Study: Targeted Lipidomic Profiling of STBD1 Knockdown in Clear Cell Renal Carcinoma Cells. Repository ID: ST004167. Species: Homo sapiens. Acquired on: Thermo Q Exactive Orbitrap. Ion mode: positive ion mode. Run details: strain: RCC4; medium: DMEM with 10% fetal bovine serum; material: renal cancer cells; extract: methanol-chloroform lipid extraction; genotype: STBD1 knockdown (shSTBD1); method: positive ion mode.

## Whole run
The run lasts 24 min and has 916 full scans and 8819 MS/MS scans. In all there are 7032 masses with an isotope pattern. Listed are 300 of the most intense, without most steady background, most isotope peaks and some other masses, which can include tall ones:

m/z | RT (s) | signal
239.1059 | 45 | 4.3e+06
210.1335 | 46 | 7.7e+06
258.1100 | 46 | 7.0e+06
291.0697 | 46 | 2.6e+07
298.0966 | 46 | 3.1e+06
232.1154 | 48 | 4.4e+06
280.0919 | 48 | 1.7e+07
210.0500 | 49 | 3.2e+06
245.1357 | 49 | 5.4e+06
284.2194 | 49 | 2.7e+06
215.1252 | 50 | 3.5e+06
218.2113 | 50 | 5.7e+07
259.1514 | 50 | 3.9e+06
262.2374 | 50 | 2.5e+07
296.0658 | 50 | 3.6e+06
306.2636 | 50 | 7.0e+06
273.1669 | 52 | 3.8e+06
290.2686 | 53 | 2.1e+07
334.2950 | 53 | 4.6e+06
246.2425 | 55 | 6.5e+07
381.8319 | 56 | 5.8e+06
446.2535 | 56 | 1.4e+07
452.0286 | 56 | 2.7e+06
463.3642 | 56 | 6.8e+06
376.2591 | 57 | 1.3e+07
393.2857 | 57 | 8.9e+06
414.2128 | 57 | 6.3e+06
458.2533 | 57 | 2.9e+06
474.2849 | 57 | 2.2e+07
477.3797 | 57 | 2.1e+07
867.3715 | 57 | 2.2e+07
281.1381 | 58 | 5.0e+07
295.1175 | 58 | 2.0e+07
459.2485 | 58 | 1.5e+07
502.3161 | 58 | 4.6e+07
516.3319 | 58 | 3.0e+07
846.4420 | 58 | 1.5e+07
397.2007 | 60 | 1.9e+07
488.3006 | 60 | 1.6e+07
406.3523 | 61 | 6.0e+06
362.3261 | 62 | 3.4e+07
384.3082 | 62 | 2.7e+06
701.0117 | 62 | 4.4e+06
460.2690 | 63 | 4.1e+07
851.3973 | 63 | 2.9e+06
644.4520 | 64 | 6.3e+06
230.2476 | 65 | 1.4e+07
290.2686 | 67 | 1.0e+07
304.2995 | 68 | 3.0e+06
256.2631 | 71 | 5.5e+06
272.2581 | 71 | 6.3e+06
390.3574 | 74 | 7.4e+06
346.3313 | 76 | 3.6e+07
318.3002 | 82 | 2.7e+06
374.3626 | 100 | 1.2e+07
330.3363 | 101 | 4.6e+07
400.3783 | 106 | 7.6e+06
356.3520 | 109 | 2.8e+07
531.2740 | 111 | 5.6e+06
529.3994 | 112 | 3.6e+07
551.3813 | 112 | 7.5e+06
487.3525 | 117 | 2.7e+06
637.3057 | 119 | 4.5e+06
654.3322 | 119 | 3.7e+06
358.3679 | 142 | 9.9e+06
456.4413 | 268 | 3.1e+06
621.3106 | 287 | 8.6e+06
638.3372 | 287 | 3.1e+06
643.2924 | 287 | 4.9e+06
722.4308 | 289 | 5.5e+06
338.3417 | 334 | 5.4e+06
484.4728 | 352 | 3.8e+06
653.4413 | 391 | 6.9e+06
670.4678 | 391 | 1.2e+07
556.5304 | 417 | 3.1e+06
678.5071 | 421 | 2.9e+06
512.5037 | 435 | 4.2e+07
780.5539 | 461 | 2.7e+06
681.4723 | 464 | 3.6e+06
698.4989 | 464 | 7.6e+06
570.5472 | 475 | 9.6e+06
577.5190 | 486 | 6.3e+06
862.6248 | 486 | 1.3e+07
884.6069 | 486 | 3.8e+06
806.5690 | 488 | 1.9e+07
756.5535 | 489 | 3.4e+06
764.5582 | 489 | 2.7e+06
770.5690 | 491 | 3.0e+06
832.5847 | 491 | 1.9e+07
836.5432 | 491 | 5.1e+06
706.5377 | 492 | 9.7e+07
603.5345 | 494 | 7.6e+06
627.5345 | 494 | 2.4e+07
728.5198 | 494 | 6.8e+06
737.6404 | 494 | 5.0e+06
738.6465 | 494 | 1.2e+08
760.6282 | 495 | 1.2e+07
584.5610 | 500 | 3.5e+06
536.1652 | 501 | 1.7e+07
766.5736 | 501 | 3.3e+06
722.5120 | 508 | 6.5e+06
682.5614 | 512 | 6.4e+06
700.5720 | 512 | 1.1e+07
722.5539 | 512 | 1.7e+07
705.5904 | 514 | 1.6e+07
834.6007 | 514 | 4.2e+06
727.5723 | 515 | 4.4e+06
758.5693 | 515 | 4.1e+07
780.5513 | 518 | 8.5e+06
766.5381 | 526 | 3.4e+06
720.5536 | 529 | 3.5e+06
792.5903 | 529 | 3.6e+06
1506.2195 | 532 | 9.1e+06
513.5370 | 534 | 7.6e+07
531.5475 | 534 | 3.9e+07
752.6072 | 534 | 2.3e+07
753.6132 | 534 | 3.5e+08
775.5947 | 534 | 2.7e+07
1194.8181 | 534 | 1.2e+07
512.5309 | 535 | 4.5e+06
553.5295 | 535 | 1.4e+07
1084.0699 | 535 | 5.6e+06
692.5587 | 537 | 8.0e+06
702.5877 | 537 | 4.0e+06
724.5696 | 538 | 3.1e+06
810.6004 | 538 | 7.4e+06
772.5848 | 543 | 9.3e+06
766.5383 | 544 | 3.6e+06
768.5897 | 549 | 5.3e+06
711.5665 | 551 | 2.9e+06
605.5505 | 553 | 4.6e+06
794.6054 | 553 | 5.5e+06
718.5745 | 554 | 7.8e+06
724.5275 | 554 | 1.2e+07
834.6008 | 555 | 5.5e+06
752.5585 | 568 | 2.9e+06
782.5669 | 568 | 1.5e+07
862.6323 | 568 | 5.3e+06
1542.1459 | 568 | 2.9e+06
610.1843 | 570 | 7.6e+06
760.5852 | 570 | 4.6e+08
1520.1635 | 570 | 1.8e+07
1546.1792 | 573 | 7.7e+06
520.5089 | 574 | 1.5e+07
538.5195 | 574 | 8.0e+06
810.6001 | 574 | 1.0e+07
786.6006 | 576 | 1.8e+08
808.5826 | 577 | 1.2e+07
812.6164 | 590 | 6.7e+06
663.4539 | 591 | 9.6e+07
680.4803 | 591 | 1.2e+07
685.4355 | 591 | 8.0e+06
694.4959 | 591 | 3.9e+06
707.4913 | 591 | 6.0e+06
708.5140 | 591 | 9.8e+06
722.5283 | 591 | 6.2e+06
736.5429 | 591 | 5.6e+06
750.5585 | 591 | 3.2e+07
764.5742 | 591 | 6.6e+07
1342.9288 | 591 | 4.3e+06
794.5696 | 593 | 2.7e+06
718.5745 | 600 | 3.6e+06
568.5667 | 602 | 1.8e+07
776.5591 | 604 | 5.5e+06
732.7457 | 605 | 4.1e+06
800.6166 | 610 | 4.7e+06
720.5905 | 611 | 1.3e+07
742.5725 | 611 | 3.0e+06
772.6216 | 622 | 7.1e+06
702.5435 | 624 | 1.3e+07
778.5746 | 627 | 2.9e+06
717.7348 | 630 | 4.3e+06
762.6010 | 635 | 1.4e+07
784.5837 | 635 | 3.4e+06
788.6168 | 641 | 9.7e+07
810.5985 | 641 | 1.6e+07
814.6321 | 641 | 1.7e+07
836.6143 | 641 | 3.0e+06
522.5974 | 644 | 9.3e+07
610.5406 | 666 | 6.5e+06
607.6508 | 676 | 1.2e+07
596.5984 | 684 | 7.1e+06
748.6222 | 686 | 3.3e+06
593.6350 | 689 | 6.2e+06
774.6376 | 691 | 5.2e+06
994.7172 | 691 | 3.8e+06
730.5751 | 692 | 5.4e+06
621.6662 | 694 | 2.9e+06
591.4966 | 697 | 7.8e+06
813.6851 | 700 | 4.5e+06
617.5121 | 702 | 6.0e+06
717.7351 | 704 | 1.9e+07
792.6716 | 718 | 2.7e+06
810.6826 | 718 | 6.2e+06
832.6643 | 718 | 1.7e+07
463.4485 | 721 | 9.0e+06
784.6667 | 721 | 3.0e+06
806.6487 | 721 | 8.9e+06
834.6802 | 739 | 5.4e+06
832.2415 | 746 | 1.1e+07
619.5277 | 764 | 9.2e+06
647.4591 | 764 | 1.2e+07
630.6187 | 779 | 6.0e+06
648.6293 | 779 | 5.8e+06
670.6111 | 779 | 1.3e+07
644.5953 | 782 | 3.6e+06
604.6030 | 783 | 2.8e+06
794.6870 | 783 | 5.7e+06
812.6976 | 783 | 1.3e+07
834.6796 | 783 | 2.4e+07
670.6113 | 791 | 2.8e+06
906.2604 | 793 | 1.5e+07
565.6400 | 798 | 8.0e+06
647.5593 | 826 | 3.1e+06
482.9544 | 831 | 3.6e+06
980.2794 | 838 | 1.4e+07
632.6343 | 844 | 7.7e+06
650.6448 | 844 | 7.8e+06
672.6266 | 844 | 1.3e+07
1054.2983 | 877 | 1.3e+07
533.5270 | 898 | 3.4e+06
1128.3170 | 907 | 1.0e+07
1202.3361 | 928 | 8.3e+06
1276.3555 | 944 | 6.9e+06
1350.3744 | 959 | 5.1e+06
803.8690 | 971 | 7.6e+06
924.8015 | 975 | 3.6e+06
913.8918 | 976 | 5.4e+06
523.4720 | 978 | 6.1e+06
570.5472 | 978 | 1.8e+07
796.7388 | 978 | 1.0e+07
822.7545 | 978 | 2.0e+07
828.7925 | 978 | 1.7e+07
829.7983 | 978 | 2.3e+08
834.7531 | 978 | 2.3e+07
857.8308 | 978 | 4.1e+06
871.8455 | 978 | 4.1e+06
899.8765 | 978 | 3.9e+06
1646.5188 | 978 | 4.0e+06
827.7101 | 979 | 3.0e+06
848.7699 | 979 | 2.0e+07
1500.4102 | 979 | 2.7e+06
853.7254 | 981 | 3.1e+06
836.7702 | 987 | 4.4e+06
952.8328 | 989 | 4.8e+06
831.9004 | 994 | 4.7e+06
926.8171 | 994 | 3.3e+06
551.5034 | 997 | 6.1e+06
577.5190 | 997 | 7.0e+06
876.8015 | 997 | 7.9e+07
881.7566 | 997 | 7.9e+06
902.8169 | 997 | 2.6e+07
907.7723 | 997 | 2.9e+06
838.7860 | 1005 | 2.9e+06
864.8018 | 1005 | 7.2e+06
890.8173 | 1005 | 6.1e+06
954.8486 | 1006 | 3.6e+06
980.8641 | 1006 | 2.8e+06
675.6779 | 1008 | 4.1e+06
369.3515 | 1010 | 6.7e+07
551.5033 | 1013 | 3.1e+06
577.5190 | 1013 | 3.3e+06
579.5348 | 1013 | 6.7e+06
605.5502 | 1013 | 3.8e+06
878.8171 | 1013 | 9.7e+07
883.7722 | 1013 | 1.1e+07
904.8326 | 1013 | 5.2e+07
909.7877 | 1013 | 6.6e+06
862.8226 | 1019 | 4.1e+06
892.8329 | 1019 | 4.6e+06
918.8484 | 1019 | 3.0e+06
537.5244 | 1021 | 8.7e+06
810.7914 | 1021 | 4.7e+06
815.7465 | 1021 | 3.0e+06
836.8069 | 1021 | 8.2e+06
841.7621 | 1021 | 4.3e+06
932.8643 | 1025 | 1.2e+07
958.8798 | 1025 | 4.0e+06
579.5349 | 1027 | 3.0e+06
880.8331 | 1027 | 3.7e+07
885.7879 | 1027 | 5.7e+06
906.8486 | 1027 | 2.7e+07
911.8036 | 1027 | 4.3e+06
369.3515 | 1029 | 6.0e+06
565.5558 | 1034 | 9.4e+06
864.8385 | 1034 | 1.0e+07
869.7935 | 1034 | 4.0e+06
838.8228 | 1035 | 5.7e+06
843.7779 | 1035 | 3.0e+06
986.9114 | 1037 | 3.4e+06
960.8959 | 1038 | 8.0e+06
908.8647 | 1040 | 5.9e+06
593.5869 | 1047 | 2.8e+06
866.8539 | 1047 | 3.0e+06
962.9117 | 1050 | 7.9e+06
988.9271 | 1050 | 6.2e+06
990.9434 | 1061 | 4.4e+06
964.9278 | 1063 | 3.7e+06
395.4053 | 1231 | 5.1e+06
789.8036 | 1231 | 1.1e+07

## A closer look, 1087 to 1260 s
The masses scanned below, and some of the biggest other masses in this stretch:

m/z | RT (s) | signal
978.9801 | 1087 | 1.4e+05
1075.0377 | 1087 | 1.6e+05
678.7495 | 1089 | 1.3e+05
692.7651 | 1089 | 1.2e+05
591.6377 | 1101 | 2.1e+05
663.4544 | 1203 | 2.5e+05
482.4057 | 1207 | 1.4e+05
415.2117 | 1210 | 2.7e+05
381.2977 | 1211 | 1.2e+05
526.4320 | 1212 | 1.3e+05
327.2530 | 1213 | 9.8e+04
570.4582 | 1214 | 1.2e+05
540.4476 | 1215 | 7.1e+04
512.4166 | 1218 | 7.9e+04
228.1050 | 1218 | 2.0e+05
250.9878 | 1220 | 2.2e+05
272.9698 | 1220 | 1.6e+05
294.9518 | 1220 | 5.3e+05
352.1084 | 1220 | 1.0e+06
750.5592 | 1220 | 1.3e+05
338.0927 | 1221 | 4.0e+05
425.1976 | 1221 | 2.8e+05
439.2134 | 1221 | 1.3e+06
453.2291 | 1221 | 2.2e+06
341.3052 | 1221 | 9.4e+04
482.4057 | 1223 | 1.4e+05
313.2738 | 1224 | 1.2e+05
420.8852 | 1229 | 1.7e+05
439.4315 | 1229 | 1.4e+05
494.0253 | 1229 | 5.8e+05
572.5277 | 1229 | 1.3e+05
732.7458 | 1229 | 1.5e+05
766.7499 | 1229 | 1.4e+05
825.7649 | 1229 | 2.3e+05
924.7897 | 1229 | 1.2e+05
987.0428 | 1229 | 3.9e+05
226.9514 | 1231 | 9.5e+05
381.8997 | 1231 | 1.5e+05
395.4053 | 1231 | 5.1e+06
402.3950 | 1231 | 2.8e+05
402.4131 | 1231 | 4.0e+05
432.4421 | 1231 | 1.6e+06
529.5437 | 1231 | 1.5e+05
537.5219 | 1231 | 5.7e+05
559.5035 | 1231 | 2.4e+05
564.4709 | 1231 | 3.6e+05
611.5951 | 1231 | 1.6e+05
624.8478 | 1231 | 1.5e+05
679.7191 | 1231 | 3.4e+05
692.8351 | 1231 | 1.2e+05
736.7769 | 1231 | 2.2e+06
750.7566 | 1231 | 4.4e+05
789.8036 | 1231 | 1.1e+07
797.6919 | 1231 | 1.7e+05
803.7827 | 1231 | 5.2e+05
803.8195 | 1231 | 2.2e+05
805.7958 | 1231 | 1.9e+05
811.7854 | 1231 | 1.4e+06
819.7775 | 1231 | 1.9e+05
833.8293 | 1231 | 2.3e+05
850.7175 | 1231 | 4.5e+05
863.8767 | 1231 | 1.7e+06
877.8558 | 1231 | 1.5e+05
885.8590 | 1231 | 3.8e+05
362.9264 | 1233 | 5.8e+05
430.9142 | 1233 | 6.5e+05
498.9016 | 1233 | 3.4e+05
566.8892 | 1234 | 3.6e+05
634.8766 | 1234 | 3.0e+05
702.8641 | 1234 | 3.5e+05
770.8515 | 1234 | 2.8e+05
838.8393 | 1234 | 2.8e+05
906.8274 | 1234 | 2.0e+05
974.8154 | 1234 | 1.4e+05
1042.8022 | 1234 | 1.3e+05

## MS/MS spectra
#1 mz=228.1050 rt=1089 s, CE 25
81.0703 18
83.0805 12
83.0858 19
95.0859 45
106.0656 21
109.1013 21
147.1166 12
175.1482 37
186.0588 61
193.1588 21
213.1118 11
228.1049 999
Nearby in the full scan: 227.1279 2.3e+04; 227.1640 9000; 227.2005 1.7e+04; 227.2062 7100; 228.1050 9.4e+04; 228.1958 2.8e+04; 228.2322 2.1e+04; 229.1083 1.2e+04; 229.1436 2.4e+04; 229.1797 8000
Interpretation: Neutral losses: C3H6 to 186.0588. Small ions: 109.1013 C8H13+, 106.0656 C7H8N+, 95.0859 C7H11+, 83.0858 C6H11+, 81.0703 C6H9+.

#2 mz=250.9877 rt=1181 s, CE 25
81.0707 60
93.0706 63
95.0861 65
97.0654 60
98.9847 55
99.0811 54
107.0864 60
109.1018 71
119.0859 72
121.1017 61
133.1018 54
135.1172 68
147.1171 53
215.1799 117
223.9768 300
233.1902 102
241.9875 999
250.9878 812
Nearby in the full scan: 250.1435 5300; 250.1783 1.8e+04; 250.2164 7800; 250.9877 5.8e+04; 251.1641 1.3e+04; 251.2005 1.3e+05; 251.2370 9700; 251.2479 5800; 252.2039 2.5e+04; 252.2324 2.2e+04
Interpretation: Neutral losses: HCN to 223.9768. The spectrum may be mixed.

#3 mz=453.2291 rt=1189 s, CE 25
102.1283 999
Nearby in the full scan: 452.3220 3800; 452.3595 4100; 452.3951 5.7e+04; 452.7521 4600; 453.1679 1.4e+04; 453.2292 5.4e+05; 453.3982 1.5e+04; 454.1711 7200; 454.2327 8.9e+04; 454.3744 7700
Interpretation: Small ions: 102.1283 C6H16N+.

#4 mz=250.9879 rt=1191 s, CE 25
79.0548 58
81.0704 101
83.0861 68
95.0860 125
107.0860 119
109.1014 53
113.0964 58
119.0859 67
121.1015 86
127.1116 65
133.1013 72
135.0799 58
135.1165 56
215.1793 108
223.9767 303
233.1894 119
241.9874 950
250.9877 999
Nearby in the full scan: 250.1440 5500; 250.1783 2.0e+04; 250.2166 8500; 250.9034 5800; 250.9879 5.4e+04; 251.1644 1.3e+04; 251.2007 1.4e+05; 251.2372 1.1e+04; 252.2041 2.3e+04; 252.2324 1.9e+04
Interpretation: Unassigned. The spectrum may be mixed.

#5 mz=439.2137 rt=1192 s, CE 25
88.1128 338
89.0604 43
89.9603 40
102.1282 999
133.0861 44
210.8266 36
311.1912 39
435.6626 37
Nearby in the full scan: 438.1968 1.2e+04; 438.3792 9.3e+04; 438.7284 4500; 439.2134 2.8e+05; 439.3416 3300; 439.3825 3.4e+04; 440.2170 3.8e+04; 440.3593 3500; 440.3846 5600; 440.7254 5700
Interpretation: Small ions: 102.1282 C6H16N+, 88.1128 C5H14N+.

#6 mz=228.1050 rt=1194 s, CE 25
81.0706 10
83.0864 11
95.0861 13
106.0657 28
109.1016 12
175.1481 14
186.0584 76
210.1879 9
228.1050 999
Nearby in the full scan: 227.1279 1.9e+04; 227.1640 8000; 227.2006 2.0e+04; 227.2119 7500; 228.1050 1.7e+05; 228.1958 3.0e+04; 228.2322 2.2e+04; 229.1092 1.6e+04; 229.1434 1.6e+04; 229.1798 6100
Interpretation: Neutral losses: C3H6 to 186.0584. Small ions: 109.1016 C8H13+, 106.0657 C7H8N+, 95.0861 C7H11+, 83.0864 C6H11+, 81.0706 C6H9+.

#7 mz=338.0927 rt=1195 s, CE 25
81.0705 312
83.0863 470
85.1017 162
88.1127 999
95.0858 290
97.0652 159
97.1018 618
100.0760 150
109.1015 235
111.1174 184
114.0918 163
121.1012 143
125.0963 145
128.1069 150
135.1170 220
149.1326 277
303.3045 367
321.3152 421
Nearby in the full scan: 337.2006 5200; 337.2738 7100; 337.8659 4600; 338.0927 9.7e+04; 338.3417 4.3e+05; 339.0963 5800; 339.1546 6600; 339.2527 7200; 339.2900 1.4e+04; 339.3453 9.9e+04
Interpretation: Small ions: 135.1170 C10H15+, 125.0963 C8H13O+, 114.0918 C6H12NO+, 111.1174 C8H15+, 109.1015 C8H13+, 100.0760 C5H10NO+, 97.1018 C7H13+, 97.0652 C6H9O+, 95.0858 C7H11+, 88.1127 C5H14N+, 85.1017 C6H13+, 83.0863 C6H11+, 81.0705 C6H9+. The spectrum may be mixed.

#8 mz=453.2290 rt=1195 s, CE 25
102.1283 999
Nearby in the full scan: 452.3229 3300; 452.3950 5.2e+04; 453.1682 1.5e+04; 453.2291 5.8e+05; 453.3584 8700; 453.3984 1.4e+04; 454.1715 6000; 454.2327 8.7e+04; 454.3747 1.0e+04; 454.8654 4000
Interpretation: Small ions: 102.1283 C6H16N+. Ranked ion formulas (unconfirmed): C28H29N4O2+, score 0.31.

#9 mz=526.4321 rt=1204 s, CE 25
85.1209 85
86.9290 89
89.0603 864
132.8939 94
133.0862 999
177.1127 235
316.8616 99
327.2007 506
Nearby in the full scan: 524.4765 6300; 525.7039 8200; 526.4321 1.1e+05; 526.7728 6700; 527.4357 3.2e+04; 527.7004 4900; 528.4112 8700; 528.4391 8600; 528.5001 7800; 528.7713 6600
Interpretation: C27H60NO8+; most likely C27H56O8 as [M+NH4]+. No structure assigned. Estimated probability 0.97. Likely class: Organooxygen compounds.
Possible structures for C27H56O8 [M+NH4]+ (probability): CCCCCCCCCCCCCOCCOCCOCCOCCOCCOCCOCCO: 0.19 | CCCCCCCCCCCC(C)OCCOCCOCCOCCOCCOCCOCCO (in silico): 0.10 | not listed: 0.71

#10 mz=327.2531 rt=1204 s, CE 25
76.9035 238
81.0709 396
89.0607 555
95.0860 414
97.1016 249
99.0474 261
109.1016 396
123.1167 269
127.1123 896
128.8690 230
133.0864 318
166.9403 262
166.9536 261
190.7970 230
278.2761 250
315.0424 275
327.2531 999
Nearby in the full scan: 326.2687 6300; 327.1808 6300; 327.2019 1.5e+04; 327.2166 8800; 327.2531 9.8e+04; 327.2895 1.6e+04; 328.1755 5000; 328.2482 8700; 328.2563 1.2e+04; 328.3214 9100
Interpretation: Composition C19H35O4+; not identified further. Estimated probability 1.00.
Peak assignments: 81.0709: C6H9+ | 95.0860: C7H11+ | 97.1016: C7H13+ | 109.1016: C8H13+ | 123.1167: C9H15+ | 127.1123: C8H15O+ | 327.2531: C19H35O4+ precursor

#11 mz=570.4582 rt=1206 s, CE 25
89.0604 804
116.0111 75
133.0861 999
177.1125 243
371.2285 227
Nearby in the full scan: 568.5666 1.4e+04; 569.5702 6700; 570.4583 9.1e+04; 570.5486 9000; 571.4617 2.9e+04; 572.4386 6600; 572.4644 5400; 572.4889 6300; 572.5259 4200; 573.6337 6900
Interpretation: C29H64NO9+; most likely C29H60O9 as [M+NH4]+. No structure assigned. Estimated probability 0.95. Likely class: Organooxygen compounds.
Peak assignments: 89.0604: C4H9O2+ | 133.0861: C6H13O3+ | 177.1125: C8H17O4+ | 371.2285: C16H35O9+ (C13H29N lost)
Possible structures for C29H60O9 [M+NH4]+ (probability): CCCCCCCCCCCC(C)OCCOCCOCCOCCOCCOCCOCCOCCO: 0.26 | CCCCCCCCCCCCCOCCOCCOCCOCCOCCOCCOCCOCCO: 0.14 | CCCCCCCCCCC(CC)OCCOCCOCCOCCOCCOCCOCCOCCO (in silico): 0.04 | CCCCCCC(CCCCCC)OCCOCCOCCOCCOCCOCCOCCOCCO (in silico): 0.03 | not listed: 0.53

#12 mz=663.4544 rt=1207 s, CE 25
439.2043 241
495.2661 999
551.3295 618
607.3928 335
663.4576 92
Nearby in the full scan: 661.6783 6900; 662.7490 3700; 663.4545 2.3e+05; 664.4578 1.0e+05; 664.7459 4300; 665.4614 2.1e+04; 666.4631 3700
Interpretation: Putatively Tris(2,4-di-tert-butylphenyl)phosphate (C42H63O4P, [M+H]+): CC(C)(C)c1ccc(OP(=O)(Oc2ccc(C(C)(C)C)cc2C(C)(C)C)Oc2ccc(C(C)(C)C)cc2C(C)(C)C)c(C(C)(C)C)c1. Class: Organic acids and derivatives / Organic phosphoric acids and derivatives.
Peak assignments: 439.2043: C26H32O4P+ | 551.3295: C34H48O4P+ (C8H16 lost) | 607.3928: C38H56O4P+ (C4H8 lost) | 663.4576: C42H64O4P+ precursor

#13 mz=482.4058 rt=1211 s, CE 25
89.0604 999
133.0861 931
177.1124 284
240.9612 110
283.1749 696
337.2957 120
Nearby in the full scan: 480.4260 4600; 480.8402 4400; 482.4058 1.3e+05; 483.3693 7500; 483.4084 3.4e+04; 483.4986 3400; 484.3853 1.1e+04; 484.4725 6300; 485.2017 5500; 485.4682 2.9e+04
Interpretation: C25H56NO7+; most likely C25H52O7 as [M+NH4]+. No structure assigned. Estimated probability 0.93. Likely class: Organooxygen compounds.
Possible structures for C25H52O7 [M+NH4]+ (probability): CCCCCCCCCCCCCOCCOCCOCCOCCOCCOCCO: 0.28 | CCCCCCCCCCCC(C)OCCOCCOCCOCCOCCOCCO (in silico): 0.06 | not listed: 0.66

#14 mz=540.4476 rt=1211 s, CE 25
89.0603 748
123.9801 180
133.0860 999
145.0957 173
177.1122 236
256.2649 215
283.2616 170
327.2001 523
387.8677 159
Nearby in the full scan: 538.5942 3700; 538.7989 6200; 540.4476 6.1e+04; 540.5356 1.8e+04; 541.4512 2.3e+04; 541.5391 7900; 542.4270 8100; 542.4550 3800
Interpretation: Composition C28H62NO8+; not identified further. Estimated probability 0.98. Likely class: Organooxygen compounds.
Peak assignments: 256.2649: C16H34NO+

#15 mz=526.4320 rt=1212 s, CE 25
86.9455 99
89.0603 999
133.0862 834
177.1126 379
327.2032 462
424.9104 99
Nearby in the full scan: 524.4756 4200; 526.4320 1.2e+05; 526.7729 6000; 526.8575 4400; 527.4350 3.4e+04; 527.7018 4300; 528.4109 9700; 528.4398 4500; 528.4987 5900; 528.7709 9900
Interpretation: C27H60NO8+; most likely C27H56O8 as [M+NH4]+. No structure assigned. Estimated probability 0.98. Likely class: Organooxygen compounds.
Peak assignments: 327.2032: C14H31O8+ (C13H29N lost)
Possible structures for C27H56O8 [M+NH4]+ (probability): CCCCCCCCCCCCCOCCOCCOCCOCCOCCOCCOCCO: 0.19 | CCCCCCCCCCCC(C)OCCOCCOCCOCCOCCOCCOCCO (in silico): 0.10 | not listed: 0.71

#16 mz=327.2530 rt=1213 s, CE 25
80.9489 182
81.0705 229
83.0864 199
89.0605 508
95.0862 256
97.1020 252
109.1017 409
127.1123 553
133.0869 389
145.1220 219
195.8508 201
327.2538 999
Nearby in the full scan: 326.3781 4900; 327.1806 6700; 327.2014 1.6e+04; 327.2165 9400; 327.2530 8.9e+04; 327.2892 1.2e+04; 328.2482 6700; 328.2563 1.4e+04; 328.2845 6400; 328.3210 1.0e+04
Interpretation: Composition C19H35O4+; not identified further. Estimated probability 1.00.
Peak assignments: 81.0705: C6H9+ | 83.0864: C6H11+ | 95.0862: C7H11+ | 97.1020: C7H13+ | 109.1017: C8H13+ | 127.1123: C8H15O+ | 327.2538: C19H35O4+ precursor

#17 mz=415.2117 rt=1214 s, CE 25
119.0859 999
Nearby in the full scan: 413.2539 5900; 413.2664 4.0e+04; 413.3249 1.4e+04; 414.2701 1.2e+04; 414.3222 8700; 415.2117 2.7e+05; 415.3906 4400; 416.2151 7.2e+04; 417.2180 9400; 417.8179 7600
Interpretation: Composition C24H31O6+; not identified further. Estimated probability 0.94.
Peak assignments: 119.0859: C9H11+
Possible structures for C24H30O6 [M+H]+ (probability): Dimethyldibenzylidene sorbitol, Cc1ccc(C2OC3COC(c4ccc(C)c(C)c4)OC3C(C(O)CO)O2)cc1C: 0.12 | CCc1ccc(C2OC3COC(c4ccc(CC)cc4)OC3C(C(O)CO)O2)cc1: 0.09 | not listed: 0.79

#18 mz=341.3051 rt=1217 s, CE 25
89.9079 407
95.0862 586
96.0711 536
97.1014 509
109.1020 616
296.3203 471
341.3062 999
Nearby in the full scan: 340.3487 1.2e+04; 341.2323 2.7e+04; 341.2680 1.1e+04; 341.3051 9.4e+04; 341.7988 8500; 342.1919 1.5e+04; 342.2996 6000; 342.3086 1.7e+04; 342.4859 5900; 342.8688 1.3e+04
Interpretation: Composition C21H41O3+; not identified further. Estimated probability 0.93.
Peak assignments: 95.0862: C7H11+ | 97.1014: C7H13+ | 109.1020: C8H13+ | 341.3062: C21H41O3+ precursor
Possible structures for C21H40O3 [M+H]+ (probability): Glycidyl stearate, CCCCCCCCCCCCCCCCCC(=O)OCC1CO1: 0.10 | not listed: 0.90

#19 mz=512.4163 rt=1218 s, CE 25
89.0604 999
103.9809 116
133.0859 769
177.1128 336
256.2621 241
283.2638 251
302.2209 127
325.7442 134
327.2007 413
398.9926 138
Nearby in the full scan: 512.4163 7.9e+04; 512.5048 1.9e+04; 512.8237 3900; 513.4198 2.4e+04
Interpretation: Tentative composition C26H58NO8+. This spectrum alone may not be enough to confirm it. Estimated probability 0.79.
Peak assignments: 89.0604: C4H9O2+ | 133.0859: C6H13O3+ | 177.1128: C8H17O4+
Possible structures for C26H54O8 [M+NH4]+ (probability): Dodecylheptaglycol, CCCCCCCCCCCCOCCOCCOCCOCCOCCOCCOCCO: 0.44 | not listed: 0.56

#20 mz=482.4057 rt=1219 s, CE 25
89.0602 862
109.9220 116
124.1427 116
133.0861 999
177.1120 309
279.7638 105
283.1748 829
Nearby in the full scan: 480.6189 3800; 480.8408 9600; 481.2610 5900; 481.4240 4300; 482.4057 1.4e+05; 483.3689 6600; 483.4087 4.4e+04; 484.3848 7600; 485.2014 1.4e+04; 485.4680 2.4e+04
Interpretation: C25H56NO7+; most likely C25H52O7 as [M+NH4]+. No structure assigned. Estimated probability 0.84. Likely class: Organooxygen compounds. This scan alone may not settle the call.
Possible structures for C25H52O7 [M+NH4]+ (probability): CCCCCCCCCCCCCOCCOCCOCCOCCOCCOCCO: 0.22 | CCCCCCCCCCCC(C)OCCOCCOCCOCCOCCOCCO (in silico): 0.06 | not listed: 0.72

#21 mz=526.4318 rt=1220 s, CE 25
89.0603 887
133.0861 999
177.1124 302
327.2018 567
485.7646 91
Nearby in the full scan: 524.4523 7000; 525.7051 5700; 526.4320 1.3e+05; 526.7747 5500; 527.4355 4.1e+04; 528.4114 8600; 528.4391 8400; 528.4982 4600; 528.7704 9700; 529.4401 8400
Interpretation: C27H60NO8+; most likely C27H56O8 as [M+NH4]+. No structure assigned. Estimated probability 0.98. Likely class: Organooxygen compounds.
Peak assignments: 327.2018: C14H31O8+ (C13H29N lost)
Possible structures for C27H56O8 [M+NH4]+ (probability): CCCCCCCCCCCCCOCCOCCOCCOCCOCCOCCOCCO: 0.19 | CCCCCCCCCCCC(C)OCCOCCOCCOCCOCCOCCOCCO (in silico): 0.10 | not listed: 0.71

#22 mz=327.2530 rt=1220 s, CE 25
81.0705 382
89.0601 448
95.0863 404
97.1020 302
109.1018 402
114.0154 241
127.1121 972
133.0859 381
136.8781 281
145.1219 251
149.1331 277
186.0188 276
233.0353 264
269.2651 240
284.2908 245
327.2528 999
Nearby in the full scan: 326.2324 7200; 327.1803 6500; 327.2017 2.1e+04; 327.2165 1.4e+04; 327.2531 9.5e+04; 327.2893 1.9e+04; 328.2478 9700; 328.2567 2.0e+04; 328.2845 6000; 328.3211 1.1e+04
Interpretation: Composition C19H35O4+; not identified further. Estimated probability 1.00.
Peak assignments: 81.0705: C6H9+ | 95.0863: C7H11+ | 97.1020: C7H13+ | 109.1018: C8H13+ | 127.1121: C8H15O+ | 149.1331: C11H17+ (C8H18O4 lost) | 327.2528: C19H35O4+ precursor

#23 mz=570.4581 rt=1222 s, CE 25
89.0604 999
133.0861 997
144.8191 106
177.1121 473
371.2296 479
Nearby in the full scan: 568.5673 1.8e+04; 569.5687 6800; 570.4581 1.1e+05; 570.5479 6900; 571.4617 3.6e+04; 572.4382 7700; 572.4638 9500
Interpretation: C29H64NO9+; most likely C29H60O9 as [M+NH4]+. No structure assigned. Estimated probability 0.95.
Peak assignments: 89.0604: C4H9O2+ | 133.0861: C6H13O3+ | 177.1121: C8H17O4+ | 371.2296: C16H35O9+ (C13H29N lost)
Possible structures for C29H60O9 [M+NH4]+ (probability): CCCCCCCCCCCC(C)OCCOCCOCCOCCOCCOCCOCCOCCO: 0.26 | CCCCCCCCCCCCCOCCOCCOCCOCCOCCOCCOCCOCCO: 0.14 | CCCCCCCCCCC(CC)OCCOCCOCCOCCOCCOCCOCCOCCO (in silico): 0.04 | CCCCCCC(CCCCCC)OCCOCCOCCOCCOCCOCCOCCOCCO (in silico): 0.03 | not listed: 0.53

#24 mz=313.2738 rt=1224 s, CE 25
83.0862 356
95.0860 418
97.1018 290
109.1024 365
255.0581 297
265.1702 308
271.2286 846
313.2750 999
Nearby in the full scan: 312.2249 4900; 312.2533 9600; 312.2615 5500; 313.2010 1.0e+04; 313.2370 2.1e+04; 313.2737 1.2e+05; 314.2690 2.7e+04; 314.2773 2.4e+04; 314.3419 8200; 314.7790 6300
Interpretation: Composition C19H37O3+; not identified further. Estimated probability 1.00.
Peak assignments: 83.0862: C6H11+ | 95.0860: C7H11+ | 97.1018: C7H13+ | 109.1024: C8H13+ | 271.2286: C16H31O3+ (C3H6 lost) | 313.2750: C19H37O3+ precursor

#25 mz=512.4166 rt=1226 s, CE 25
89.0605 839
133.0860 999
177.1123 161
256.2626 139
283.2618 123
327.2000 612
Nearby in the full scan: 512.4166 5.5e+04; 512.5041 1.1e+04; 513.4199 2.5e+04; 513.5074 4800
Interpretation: C26H58NO8+; most likely C26H54O8 as [M+NH4]+. No structure assigned. Estimated probability 0.96. Likely class: Organooxygen compounds.
Peak assignments: 89.0605: C4H9O2+ | 133.0860: C6H13O3+ | 177.1123: C8H17O4+

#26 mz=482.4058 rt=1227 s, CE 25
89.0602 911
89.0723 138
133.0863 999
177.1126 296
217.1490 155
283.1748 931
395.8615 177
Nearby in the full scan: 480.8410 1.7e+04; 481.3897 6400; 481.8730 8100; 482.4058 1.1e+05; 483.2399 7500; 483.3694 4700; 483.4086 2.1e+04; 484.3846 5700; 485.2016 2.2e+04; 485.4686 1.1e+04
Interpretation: C25H56NO7+; most likely C25H52O7 as [M+NH4]+. No structure assigned. Estimated probability 0.92. Likely class: Organooxygen compounds.
Possible structures for C25H52O7 [M+NH4]+ (probability): CCCCCCCCCCCCCOCCOCCOCCOCCOCCOCCO: 0.28 | CCCCCCCCCCCC(C)OCCOCCOCCOCCOCCOCCO (in silico): 0.06 | not listed: 0.66

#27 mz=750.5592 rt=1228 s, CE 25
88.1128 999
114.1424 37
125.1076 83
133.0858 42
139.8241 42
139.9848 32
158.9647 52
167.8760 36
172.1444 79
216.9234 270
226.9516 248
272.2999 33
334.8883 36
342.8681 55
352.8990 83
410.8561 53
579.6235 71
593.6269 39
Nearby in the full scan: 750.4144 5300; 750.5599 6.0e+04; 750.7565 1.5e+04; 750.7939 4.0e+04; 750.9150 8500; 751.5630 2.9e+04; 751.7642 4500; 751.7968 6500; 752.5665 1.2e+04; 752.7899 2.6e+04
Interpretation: Small ions: 125.1076 C7H13N2+, 88.1128 C5H14N+. The spectrum may be mixed.

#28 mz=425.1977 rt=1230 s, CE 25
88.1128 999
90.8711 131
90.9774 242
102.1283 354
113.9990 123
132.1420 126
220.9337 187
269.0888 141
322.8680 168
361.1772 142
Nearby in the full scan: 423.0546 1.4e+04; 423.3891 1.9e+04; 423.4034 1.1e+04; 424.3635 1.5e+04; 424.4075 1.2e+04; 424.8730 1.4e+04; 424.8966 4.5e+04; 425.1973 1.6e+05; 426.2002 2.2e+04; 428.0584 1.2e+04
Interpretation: Small ions: 102.1283 C6H16N+, 88.1128 C5H14N+.

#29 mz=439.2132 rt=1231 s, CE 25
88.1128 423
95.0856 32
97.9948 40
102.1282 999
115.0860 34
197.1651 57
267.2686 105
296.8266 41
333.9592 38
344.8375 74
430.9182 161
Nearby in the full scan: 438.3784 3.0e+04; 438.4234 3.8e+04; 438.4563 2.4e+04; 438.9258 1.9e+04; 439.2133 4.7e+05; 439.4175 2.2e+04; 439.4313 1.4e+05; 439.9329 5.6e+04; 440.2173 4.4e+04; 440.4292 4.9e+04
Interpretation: Small ions: 102.1282 C6H16N+, 88.1128 C5H14N+.

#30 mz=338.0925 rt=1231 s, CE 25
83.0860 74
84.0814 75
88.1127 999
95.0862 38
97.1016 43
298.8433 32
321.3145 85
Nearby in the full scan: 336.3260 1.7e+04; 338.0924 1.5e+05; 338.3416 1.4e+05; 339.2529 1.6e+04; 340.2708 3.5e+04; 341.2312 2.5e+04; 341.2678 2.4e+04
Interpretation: Small ions: 88.1127 C5H14N+, 84.0814 C5H10N+, 83.0860 C6H11+.

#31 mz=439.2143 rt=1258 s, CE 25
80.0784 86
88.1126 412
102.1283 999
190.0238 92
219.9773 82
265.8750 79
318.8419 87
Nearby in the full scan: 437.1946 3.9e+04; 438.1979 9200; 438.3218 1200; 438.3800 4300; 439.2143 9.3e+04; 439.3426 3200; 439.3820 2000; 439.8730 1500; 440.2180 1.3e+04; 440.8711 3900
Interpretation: Small ions: 102.1283 C6H16N+, 88.1126 C5H14N+.

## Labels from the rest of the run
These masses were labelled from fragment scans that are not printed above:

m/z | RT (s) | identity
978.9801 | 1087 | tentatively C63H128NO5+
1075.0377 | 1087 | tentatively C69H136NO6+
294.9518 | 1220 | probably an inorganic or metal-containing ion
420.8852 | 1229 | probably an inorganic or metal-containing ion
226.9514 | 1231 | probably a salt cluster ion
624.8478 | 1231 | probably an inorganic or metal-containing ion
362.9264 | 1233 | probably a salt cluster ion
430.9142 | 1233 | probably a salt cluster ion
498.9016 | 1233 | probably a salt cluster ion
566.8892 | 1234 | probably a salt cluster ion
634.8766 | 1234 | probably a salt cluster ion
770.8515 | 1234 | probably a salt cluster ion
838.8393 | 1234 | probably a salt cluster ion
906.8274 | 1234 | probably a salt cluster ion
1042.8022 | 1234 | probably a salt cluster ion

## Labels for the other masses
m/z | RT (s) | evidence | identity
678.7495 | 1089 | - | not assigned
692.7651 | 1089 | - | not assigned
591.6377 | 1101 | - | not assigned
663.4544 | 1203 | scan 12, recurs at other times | putatively Tris(2,4-di-tert-butylphenyl)phosphate, C42H63O4P [M+H]+, usually a lab contaminant (perhaps background, or a peak's tail)
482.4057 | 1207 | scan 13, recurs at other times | probably C25H52O7 [M+NH4]+ (perhaps background, or a peak's tail)
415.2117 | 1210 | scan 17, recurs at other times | C24H31O6+ (perhaps background, or a peak's tail)
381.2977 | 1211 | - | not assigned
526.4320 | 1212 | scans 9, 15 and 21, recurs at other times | probably C27H56O8 [M+NH4]+ (perhaps background, or a peak's tail)
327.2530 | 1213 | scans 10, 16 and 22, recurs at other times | C19H35O4+ (perhaps background, or a peak's tail)
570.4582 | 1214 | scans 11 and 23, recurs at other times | probably C29H60O9 [M+NH4]+ (perhaps background, or a peak's tail)
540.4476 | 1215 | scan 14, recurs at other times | C28H62NO8+ (perhaps background, or a peak's tail)
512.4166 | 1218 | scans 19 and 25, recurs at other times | probably C26H54O8 [M+NH4]+ (perhaps background, or a peak's tail)
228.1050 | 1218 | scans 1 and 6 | not assigned
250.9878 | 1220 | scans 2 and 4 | not assigned
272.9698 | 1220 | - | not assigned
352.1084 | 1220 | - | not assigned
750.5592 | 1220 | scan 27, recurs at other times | not assigned (perhaps background, or a peak's tail)
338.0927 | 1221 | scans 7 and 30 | not assigned
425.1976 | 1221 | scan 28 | not assigned
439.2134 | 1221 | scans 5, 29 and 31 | not assigned
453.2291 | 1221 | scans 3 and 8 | not assigned
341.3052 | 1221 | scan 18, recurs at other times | C21H41O3+ (perhaps background, or a peak's tail)
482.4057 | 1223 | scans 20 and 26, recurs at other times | probably C25H52O7 [M+NH4]+ (perhaps background, or a peak's tail)
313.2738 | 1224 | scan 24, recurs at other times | C19H37O3+ (perhaps background, or a peak's tail)
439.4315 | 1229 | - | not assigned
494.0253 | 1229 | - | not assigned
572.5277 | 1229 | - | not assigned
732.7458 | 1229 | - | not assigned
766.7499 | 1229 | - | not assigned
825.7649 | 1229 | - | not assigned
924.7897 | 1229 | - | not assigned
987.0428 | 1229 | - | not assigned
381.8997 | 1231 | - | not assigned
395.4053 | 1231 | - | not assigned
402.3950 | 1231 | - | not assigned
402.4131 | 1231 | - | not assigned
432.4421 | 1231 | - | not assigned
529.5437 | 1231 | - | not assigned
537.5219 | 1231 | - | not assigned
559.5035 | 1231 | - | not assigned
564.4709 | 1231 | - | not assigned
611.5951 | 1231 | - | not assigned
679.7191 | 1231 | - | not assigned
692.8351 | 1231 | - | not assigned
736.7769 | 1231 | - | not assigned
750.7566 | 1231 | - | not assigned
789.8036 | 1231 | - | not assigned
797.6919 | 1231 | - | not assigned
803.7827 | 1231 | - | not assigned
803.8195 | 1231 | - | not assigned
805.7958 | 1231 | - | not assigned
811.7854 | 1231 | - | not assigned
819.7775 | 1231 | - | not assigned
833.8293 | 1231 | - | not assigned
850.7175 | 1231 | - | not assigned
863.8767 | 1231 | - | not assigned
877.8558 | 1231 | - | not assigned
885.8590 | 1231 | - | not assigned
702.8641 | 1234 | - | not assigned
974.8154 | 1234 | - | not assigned